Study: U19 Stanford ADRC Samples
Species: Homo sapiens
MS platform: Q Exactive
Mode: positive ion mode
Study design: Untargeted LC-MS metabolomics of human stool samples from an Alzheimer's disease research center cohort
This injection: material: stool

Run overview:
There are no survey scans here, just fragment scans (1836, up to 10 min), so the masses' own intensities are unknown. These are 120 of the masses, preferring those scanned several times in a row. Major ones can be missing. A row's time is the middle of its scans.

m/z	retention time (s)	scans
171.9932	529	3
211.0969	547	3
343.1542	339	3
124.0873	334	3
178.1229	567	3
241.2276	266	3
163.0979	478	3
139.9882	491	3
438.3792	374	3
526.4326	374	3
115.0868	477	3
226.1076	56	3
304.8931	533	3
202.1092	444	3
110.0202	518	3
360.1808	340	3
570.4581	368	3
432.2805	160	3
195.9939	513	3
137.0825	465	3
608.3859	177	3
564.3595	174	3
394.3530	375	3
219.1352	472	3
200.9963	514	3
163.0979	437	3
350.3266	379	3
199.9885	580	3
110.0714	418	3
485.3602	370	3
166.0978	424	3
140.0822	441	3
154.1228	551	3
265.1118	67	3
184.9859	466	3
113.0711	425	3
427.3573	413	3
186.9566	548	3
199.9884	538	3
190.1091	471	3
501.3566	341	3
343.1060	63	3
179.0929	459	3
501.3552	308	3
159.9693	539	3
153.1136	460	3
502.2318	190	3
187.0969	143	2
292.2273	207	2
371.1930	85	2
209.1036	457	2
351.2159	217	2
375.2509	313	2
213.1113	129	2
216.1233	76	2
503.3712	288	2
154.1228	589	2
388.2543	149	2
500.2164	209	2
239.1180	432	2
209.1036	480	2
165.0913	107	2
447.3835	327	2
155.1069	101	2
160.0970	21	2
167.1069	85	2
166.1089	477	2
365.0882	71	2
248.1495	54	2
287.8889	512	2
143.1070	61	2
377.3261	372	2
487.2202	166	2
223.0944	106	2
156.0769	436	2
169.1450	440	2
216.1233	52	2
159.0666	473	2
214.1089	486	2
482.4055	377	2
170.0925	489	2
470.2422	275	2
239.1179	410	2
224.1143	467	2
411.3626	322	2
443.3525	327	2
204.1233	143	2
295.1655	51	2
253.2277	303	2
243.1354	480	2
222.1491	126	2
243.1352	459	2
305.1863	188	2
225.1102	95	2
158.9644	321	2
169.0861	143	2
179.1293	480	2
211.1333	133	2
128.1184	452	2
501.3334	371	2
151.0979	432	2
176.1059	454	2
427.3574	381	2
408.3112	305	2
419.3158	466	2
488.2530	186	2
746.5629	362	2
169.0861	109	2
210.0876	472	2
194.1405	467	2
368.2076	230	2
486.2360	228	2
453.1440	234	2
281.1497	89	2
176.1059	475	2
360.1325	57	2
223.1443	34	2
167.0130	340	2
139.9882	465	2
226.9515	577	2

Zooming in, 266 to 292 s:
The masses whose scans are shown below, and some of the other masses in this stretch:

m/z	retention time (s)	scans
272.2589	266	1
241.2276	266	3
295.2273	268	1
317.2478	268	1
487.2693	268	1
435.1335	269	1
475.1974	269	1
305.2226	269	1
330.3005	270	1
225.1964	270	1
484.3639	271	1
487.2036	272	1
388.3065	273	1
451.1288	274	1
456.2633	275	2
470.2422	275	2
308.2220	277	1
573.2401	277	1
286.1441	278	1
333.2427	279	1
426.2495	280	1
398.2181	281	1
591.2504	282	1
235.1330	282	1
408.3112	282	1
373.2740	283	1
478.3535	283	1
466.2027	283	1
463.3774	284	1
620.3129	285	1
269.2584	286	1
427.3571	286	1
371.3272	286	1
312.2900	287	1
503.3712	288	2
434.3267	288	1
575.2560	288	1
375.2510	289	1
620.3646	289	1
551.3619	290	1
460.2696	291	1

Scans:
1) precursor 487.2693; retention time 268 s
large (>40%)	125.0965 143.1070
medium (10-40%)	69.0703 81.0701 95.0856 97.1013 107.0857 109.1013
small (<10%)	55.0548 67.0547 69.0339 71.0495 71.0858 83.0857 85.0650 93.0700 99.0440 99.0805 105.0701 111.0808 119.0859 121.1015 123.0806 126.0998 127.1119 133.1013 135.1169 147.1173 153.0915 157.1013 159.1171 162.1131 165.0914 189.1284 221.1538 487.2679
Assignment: Ion formula probably C28H39O7+.
Peaks:
- 55.0548 C4H7+
- 67.0547 C5H7+
- 69.0339 C4H5O+
- 69.0703 C5H9+
- 71.0495 C4H7O+
- 71.0858 C5H11+
- 81.0701 C6H9+
- 83.0857 C6H11+
- 85.0650 C5H9O+
- 93.0700 C7H9+
- 95.0856 C7H11+
- 97.1013 C7H13+
- 99.0440 C5H7O2+
- 99.0805 C6H11O+
- 105.0701 C8H9+
- 107.0857 C8H11+
- 109.1013 C8H13+
- 111.0808 C7H11O+
- 119.0859 C9H11+
- 121.1015 C9H13+
- 123.0806 C8H11O+
- 125.0965 C8H13O+
- 127.1119 C8H15O+
- 133.1013 C10H13+
- 135.1169 C10H15+
- 143.1070 C8H15O2+
- 147.1173 C11H15+
- 153.0915 C9H13O2+
- 157.1013 C12H13+
- 159.1171 C12H15+
- 165.0914 C10H13O2+
- 189.1284 C13H17O+
- 221.1538 C14H21O2+
- 487.2679 precursor

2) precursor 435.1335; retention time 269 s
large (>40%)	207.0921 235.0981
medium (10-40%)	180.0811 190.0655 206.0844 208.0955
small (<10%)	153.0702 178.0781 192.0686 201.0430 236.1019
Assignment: Ion C22H20ClN6O2+, likely [M+H]+ of C22H19ClN6O2; structure open.
Peaks:
- 153.0702 C12H9+
- 180.0811 C13H10N+
- 190.0655 C14H8N+
- 201.0430 C8H10ClN2O2+
- 206.0844 C14H10N2+•
- 207.0921 C14H11N2+
- 235.0981 C14H11N4+

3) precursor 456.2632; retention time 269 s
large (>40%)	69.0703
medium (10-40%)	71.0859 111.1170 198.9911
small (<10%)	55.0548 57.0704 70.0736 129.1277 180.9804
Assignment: Ion C20H42NO8S+, likely [M+NH4]+ of C20H38O8S; structure open. Class: Fatty Acyls.
Peaks:
- 55.0548 C4H7+
- 57.0704 C4H9+
- 69.0703 C5H9+
- 71.0859 C5H11+
- 111.1170 C8H15+
- 129.1277 C8H17O+
- 180.9804 C4H5O6S+
- 198.9911 C4H7O7S+

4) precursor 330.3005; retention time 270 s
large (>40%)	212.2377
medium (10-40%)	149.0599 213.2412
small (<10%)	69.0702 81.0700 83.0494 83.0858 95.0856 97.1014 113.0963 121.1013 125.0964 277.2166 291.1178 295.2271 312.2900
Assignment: Ion C19H40NO3+, likely [M+H]+ of C19H39NO3; structure open.
Peaks:
- 69.0702 C5H9+
- 83.0494 C5H7O+
- 83.0858 C6H11+
- 95.0856 C7H11+
- 212.2377 C14H30N+ loss of C5H10O3
- 312.2900 C19H38NO2+ loss of H2O

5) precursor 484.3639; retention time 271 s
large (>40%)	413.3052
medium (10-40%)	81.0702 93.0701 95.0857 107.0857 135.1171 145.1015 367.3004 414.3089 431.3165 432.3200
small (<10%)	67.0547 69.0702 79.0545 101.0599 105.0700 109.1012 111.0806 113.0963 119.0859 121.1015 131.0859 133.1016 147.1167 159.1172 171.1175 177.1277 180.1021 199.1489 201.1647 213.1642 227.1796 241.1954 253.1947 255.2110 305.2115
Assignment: Level 3: related to the [M+NH4]+ ion of trihydroxycholestanoic acid, CC(CCCC(C)C1CCC2C3C(O)CC4CC(O)CCC4(C)C3CC(O)C12C)C(=O)O, with +O (+15.9949 Da). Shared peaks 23, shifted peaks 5. So [M+NH4]+ of C27H46O6. The formula is firmer than the structure.
Peaks:
- 81.0702 C6H9+
- 93.0701 C7H9+
- 95.0857 C7H11+
- 105.0700 C8H9+
- 107.0857 C8H11+
- 109.1012 C8H13+
- 111.0806 C7H11O+
- 113.0963 C7H13O+
- 119.0859 C9H11+
- 121.1015 C9H13+
- 131.0859 C10H11+
- 133.1016 C10H13+
- 135.1171 C10H15+
- 145.1015 C11H13+
- 147.1167 C11H15+
- 159.1172 C12H15+
- 171.1175 C13H15+
- 177.1277 C12H17O+
- 199.1489 C15H19+
- 201.1647 C15H21+
- 213.1642 C16H21+
- 227.1796 C17H23+
- 241.1954 C18H25+
- 253.1947 C19H25+
- 255.2110 C19H27+
- 413.3052 C27H41O3+
- 431.3165 C27H43O4+ loss of 2 H2O + NH3

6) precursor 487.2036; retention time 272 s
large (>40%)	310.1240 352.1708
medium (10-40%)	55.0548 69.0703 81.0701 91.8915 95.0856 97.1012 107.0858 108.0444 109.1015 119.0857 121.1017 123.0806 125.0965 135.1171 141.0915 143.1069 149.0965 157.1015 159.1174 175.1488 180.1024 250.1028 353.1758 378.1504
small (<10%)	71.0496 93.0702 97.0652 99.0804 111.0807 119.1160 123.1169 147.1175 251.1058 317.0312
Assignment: Ion C29H28FN2O4+, likely [M+H]+ of C29H27FN2O4; structure open. This scan alone may not settle the call.
Peaks:
- 55.0548 C4H7+
- 69.0703 C5H9+
- 71.0496 C4H7O+
- 81.0701 C6H9+
- 93.0702 C7H9+
- 95.0856 C7H11+
- 97.0652 C6H9O+
- 97.1012 C7H13+
- 99.0804 C6H11O+
- 107.0858 C8H11+
- 108.0444 C6H6NO+
- 109.1015 C8H13+
- 111.0807 C7H11O+
- 119.0857 C9H11+
- 123.0806 C8H11O+
- 123.1169 C9H15+
- 125.0965 C8H13O+
- 135.1171 C10H15+
- 141.0915 C8H13O2+
- 143.1069 C8H15O2+
- 149.0965 C10H13O+
- 157.1015 C12H13+
- 250.1028 C17H13FN+
Ranked candidates for C29H27FN2O4 [M+H]+:
- CC(C)c1c(C(=O)Nc2ccc(O)cc2)c(-c2ccccc2)c(-c2ccc(F)cc2)n1CCC(=O)O (in silico): 18%
- other: 82%

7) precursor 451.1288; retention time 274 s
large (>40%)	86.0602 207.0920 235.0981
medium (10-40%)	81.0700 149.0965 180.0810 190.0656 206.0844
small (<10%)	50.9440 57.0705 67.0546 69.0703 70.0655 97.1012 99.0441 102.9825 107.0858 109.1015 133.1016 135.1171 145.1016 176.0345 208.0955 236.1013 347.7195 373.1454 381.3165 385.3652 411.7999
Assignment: Tentative formulas, best first: C19H23N4O7S+, score 0.62. The first would be C19H22N4O7S as [M+H]+. Assuming C19H23N4O7S+: assigned product ions: 235.0981 C14H11N4+, 206.0844 C8H16NO3S+, 176.0345 C9H6NO3+, 149.0965 C10H13O+, 145.1016 C11H13+, 135.1171 C10H15+, 133.1016 C10H13+, 109.1015 C8H13+, 107.0858 C8H11+, 99.0441 C5H7O2+, 97.1012 C7H13+, 86.0602 C4H8NO+, 81.0700 C6H9+, 70.0655 C4H8N+, 69.0703 C5H9+, 67.0546 C5H7+.

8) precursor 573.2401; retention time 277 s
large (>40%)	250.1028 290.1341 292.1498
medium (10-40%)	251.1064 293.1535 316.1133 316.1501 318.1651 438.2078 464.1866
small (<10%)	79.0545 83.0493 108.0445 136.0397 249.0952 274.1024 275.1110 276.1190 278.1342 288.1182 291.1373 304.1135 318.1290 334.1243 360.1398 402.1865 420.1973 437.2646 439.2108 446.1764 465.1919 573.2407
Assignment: Ion C33H34FN2O6+, likely [M+H]+ of C33H33FN2O6; structure open.
Peaks:
- 79.0545 C6H7+
- 108.0445 C6H6NO+
- 136.0397 C7H6NO2+
- 250.1028 C17H13FN+
- 274.1024 C19H13FN+
- 276.1190 C19H15FN+
- 278.1342 C19H17FN+
- 288.1182 C20H15FN+
- 290.1341 C20H17FN+
- 292.1498 C20H19FN+
- 316.1501 C22H19FN+
- 318.1651 C22H21FN+
- 437.2646 C32H34F+ loss of CN2O6
- 573.2407 precursor

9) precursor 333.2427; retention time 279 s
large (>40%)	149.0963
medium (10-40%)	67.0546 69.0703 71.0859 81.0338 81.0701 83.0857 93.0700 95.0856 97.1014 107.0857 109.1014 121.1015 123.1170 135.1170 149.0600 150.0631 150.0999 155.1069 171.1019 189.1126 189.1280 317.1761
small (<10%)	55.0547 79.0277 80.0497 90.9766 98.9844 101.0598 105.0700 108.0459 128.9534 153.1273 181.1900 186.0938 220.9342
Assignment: The ion is C21H33O3+.
Peaks:
- 55.0547 C4H7+
- 67.0546 C5H7+
- 69.0703 C5H9+
- 71.0859 C5H11+
- 81.0338 C5H5O+
- 81.0701 C6H9+
- 83.0857 C6H11+
- 93.0700 C7H9+
- 95.0856 C7H11+
- 97.1014 C7H13+
- 101.0598 C5H9O2+
- 105.0700 C8H9+
- 107.0857 C8H11+
- 109.1014 C8H13+
- 121.1015 C9H13+
- 123.1170 C9H15+
- 135.1170 C10H15+ loss of C11H18O3
- 149.0600 C9H9O2+ loss of C12H24O
- 149.0963 C10H13O+ loss of C11H20O2
- 153.1273 C10H17O+ loss of C11H16O2
- 155.1069 C9H15O2+ loss of C12H18O
- 171.1019 C9H15O3+ loss of C12H18
- 189.1280 C13H17O+ loss of C8H16O2

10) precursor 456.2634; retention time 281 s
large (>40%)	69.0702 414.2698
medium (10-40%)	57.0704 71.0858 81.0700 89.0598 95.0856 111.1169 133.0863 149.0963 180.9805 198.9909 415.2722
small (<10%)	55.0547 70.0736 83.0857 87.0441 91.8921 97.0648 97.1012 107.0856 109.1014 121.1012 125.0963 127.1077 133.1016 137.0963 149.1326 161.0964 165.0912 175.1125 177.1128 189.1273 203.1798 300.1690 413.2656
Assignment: Ion C20H42NO8S+, likely [M+NH4]+ of C20H38O8S; structure open. Class: Fatty Acyls. This scan alone may not settle the call.
Peaks:
- 55.0547 C4H7+
- 57.0704 C4H9+
- 69.0702 C5H9+
- 71.0858 C5H11+
- 81.0700 C6H9+
- 83.0857 C6H11+
- 87.0441 C4H7O2+
- 89.0598 C4H9O2+
- 95.0856 C7H11+
- 97.0648 C6H9O+
- 97.1012 C7H13+
- 107.0856 C8H11+
- 109.1014 C8H13+
- 111.1169 C8H15+
- 121.1012 C9H13+
- 125.0963 C8H13O+
- 133.0863 C6H13O3+
- 133.1016 C10H13+
- 137.0963 C9H13O+
- 149.0963 C10H13O+
- 149.1326 C11H17+
- 161.0964 C11H13O+
- 165.0912 C10H13O2+
- 175.1125 C12H15O+
- 177.1128 C8H17O4+
- 180.9805 C4H5O6S+
- 189.1273 C13H17O+
- 198.9909 C4H7O7S+
- 203.1798 C15H23+

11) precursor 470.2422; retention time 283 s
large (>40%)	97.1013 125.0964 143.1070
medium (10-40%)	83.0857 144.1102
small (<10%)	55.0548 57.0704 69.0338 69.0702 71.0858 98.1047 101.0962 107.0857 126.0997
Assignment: Ion C20H40NO9S+, likely [M+NH4]+ of C20H36O9S; structure open. Class: Fatty Acyls.
Peaks:
- 55.0548 C4H7+
- 57.0704 C4H9+
- 69.0338 C4H5O+
- 71.0858 C5H11+
- 83.0857 C6H11+
- 97.1013 C7H13+
- 101.0962 C6H13O+
- 125.0964 C8H13O+
- 143.1070 C8H15O2+

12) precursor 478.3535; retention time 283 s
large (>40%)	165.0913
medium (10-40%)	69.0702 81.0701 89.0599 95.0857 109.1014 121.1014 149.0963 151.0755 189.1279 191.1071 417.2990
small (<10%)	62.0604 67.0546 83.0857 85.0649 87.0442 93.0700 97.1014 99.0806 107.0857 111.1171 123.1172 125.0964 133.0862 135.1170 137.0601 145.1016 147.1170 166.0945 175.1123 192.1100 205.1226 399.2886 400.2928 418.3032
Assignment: The ion is C28H48NO5+.
Peaks:
- 62.0604 C2H8NO+
- 67.0546 C5H7+
- 69.0702 C5H9+
- 81.0701 C6H9+
- 83.0857 C6H11+
- 85.0649 C5H9O+
- 87.0442 C4H7O2+
- 93.0700 C7H9+
- 95.0857 C7H11+
- 97.1014 C7H13+
- 99.0806 C6H11O+
- 107.0857 C8H11+
- 109.1014 C8H13+
- 111.1171 C8H15+
- 121.1014 C9H13+
- 123.1172 C9H15+
- 125.0964 C8H13O+
- 135.1170 C10H15+
- 137.0601 C8H9O2+
- 145.1016 C11H13+
- 147.1170 C11H15+
- 149.0963 C10H13O+
- 151.0755 C9H11O2+
- 165.0913 C10H13O2+
- 175.1123 C12H15O+
- 189.1279 C13H17O+
- 191.1071 C12H15O2+
- 205.1226 C13H17O2+

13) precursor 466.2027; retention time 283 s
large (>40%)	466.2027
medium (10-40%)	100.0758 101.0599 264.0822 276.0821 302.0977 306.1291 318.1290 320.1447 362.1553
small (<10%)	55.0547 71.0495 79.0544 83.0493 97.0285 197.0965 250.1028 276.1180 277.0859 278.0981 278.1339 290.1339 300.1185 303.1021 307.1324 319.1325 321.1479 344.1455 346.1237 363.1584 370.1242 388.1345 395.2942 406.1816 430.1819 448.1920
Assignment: Ion C27H29FNO5+, likely [M+H]+ of C27H28FNO5; structure open.
Peaks:
- 55.0547 C4H7+
- 71.0495 C4H7O+
- 79.0544 C6H7+
- 83.0493 C5H7O+
- 97.0285 C5H5O2+
- 100.0758 C5H10NO+
- 101.0599 C5H9O2+
- 197.0965 C14H13O+
- 250.1028 C17H13FN+
- 264.0822 C17H11FNO+
- 276.0821 C18H11FNO+ loss of C9H18O4
- 276.1180 C19H15FN+ loss of C8H14O5
- 278.0981 C18H13FNO+ loss of C9H16O4
- 278.1339 C19H17FN+ loss of C8H12O5
- 290.1339 C20H17FN+ loss of C7H12O5
- 300.1185 C21H15FN+ loss of C6H14O5
- 302.0977 C20H13FNO+ loss of C7H16O4
- 306.1291 C20H17FNO+ loss of C7H12O4
- 320.1447 C21H19FNO+ loss of C6H10O4
- 344.1455 C23H19FNO+ loss of C4H10O4
- 370.1242 C24H17FNO2+
- 388.1345 C24H19FNO3+
- 406.1816 C25H25FNO3+ loss of C2H4O2
- 430.1819 C27H25FNO3+ loss of 2 H2O
- 448.1920 C27H27FNO4+ loss of H2O
- 466.2027 precursor
Ranked candidates:
- CC(C)c1c(C(=O)O)c(-c2ccccc2)c(-c2ccc(F)cc2)n1CCC1CC(O)CC(=O)O1 as [M+H]+: 8%
- CC(C)n1c(CCC2CC(O)CC(=O)O2)c(-c2ccc(F)cc2)c(-c2ccccc2)c1C(=O)O as [M+H]+: 7%
- CC(C)c1c2c(c(-c3ccc(F)cc3)n1CCC(O)CC(O)CC(=O)O)-c1ccccc1C2=O as [M+H]+ (in silico): 7%
- CC(C)c1c(C(=O)O)c(-c2ccccc2)c(-c2ccc(F)cc2)n1CCC(O)CC(O)CC(=O)O as [M+H-H2O]+: 4%
- other: 74%

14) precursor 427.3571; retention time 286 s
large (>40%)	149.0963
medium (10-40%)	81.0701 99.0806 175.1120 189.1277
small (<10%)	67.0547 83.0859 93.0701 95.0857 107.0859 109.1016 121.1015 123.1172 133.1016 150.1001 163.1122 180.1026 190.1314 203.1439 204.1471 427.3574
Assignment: Ion C29H47O2+, likely [M+H]+ of C29H46O2; structure open. Class: Prenol lipids.
Peaks:
- 67.0547 C5H7+
- 81.0701 C6H9+
- 83.0859 C6H11+
- 95.0857 C7H11+
- 99.0806 C6H11O+
- 107.0859 C8H11+
- 109.1016 C8H13+
- 121.1015 C9H13+
- 123.1172 C9H15+
- 133.1016 C10H13+
- 149.0963 C10H13O+
- 175.1120 C12H15O+
- 189.1277 C13H17O+
- 203.1439 C14H19O+
- 427.3574 precursor
Ranked candidates for C29H46O2 [M+H]+:
- CC(C)=CCCC(C)=CCCC(C)CCCC1(C)CCc2c(C)c(O)c(C)c(C)c2O1: 14%
- CC(=CCCC1(C)CCc2c(C)cc(C)c(C)c2O1)CCC=C(C)CCCC(C)CO (in silico): 9%
- other: 77%

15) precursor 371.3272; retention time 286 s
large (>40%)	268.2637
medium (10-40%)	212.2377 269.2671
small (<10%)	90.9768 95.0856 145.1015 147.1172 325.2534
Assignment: [M]+ of C21H43N2O3. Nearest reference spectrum Myristamidopropyl betaine, CCCCCCCCCCCCCC(=O)NCCC[N+](C)(C)CC(=O)O; the fit is partial, so an isomer is as likely. Chain, branch and double-bond positions are not determined.
Peaks:
- 95.0856 C7H11+
- 268.2637 C17H34NO+ loss of C4H9NO2

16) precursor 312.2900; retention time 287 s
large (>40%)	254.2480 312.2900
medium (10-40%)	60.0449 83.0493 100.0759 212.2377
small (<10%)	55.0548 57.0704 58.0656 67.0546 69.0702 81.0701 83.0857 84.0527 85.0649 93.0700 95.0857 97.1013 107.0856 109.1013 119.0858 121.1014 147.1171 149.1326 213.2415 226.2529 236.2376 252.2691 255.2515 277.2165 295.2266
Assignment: Ion formula probably C19H38NO2+.
Peaks:
- 57.0704 C4H9+
- 58.0656 C3H8N+
- 60.0449 C2H6NO+
- 67.0546 C5H7+
- 69.0702 C5H9+
- 81.0701 C6H9+
- 83.0493 C5H7O+
- 83.0857 C6H11+
- 85.0649 C5H9O+
- 95.0857 C7H11+
- 97.1013 C7H13+
- 100.0759 C5H10NO+
- 107.0856 C8H11+
- 109.1013 C8H13+
- 121.1014 C9H13+
- 212.2377 C14H30N+ loss of C5H8O2
- 236.2376 C16H30N+ loss of C3H8O2
- 252.2691 C17H34N+ loss of C2H4O2
- 254.2480 C16H32NO+ loss of C3H6O
- 312.2900 precursor

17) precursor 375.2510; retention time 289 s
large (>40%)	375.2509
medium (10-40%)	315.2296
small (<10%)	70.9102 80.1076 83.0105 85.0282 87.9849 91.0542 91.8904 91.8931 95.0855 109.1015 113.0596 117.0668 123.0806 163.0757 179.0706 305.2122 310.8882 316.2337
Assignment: Ion C21H36NaO4+, likely [M+Na]+ of C21H36O4; structure open.
Peaks:
- 83.0105 C2H4NaO2+
- 85.0282 C4H5O2+
- 91.0542 C7H7+
- 95.0855 C7H11+
- 109.1015 C8H13+
- 113.0596 C6H9O2+
- 123.0806 C8H11O+
- 163.0757 C10H11O2+
- 179.0706 C10H11O3+
- 305.2122 C19H29O3+
- 315.2296 C19H32NaO2+ loss of C2H4O2
- 375.2509 precursor

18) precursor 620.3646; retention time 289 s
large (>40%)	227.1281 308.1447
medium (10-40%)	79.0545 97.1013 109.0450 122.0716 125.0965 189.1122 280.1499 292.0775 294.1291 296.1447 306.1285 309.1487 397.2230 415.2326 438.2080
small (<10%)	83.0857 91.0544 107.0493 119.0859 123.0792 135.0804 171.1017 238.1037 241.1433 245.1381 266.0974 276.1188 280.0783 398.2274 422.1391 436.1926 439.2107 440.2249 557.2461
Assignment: The ion is C30H54NO12+.
Peaks:
- 79.0545 C6H7+
- 83.0857 C6H11+
- 91.0544 C7H7+
- 97.1013 C7H13+
- 107.0493 C7H7O+
- 119.0859 C9H11+
- 125.0965 C8H13O+
- 135.0804 C9H11O+
- 171.1017 C9H15O3+
- 189.1122 C9H17O4+
- 227.1281 C12H19O4+
- 241.1433 C13H21O4+
- 245.1381 C12H21O5+
- 266.0974 C20H12N+
- 294.1291 C22H16N+
- 296.1447 C22H18N+
- 306.1285 C23H16N+
- 308.1447 C23H18N+
- 397.2230 C21H33O7+
- 415.2326 C21H35O8+

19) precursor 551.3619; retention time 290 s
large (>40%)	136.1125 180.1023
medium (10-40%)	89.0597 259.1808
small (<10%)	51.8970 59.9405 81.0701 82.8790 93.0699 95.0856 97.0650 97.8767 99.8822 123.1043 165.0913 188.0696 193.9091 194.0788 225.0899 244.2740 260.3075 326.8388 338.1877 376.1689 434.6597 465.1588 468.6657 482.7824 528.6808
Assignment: Small ions: 165.0913 C10H13O2+, 136.1125 C9H14N+, 97.0650 C6H9O+, 95.0856 C7H11+, 93.0699 C7H9+, 89.0597 C4H9O2+, 81.0701 C6H9+.

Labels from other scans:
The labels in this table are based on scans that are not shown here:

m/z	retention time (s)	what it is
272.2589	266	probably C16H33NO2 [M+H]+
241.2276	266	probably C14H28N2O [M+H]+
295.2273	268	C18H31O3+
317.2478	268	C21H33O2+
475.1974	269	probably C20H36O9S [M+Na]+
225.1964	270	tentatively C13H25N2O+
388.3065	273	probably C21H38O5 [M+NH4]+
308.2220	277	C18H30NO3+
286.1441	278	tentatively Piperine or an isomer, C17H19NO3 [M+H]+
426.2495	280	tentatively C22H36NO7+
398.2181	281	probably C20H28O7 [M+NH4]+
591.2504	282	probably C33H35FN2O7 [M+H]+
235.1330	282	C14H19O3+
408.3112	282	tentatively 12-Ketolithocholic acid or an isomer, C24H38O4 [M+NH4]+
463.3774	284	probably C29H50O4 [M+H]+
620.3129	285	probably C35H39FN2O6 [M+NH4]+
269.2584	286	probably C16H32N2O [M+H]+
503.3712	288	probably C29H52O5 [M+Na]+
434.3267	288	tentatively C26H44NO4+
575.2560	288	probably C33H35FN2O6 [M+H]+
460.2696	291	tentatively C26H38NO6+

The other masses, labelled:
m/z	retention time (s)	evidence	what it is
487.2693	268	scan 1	tentatively C28H39O7+
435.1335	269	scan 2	probably C22H19ClN6O2 [M+H]+
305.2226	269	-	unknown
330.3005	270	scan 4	probably C19H39NO3 [M+H]+
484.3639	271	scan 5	probably C27H46O6 [M+NH4]+
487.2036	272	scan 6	probably C29H27FN2O4 [M+H]+
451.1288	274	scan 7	unknown
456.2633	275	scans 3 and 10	probably C20H38O8S [M+NH4]+
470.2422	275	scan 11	probably C20H36O9S [M+NH4]+
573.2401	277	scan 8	probably C33H33FN2O6 [M+H]+
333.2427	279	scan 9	C21H33O3+
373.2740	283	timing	probably [M+H-H2O]+ of the molecule that gives 408.3112 (tentatively 12-Ketolithocholic acid or an isomer)
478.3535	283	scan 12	C28H48NO5+
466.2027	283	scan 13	probably C27H28FNO5 [M+H]+
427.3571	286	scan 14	probably C29H46O2 [M+H]+
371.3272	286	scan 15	tentatively Myristamidopropyl betaine or an isomer, C21H43N2O3 [M]+, usually a lab contaminant
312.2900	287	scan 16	tentatively C19H38NO2+
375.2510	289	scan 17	probably C21H36O4 [M+Na]+
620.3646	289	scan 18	C30H54NO12+
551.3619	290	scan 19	unknown

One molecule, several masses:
- At 282 s, 2 masses probably come from one molecule, tentatively 12-Ketolithocholic acid or an isomer (C24H38O4): 408.3112 [M+NH4]+ and 373.2740 [M+H-H2O]+.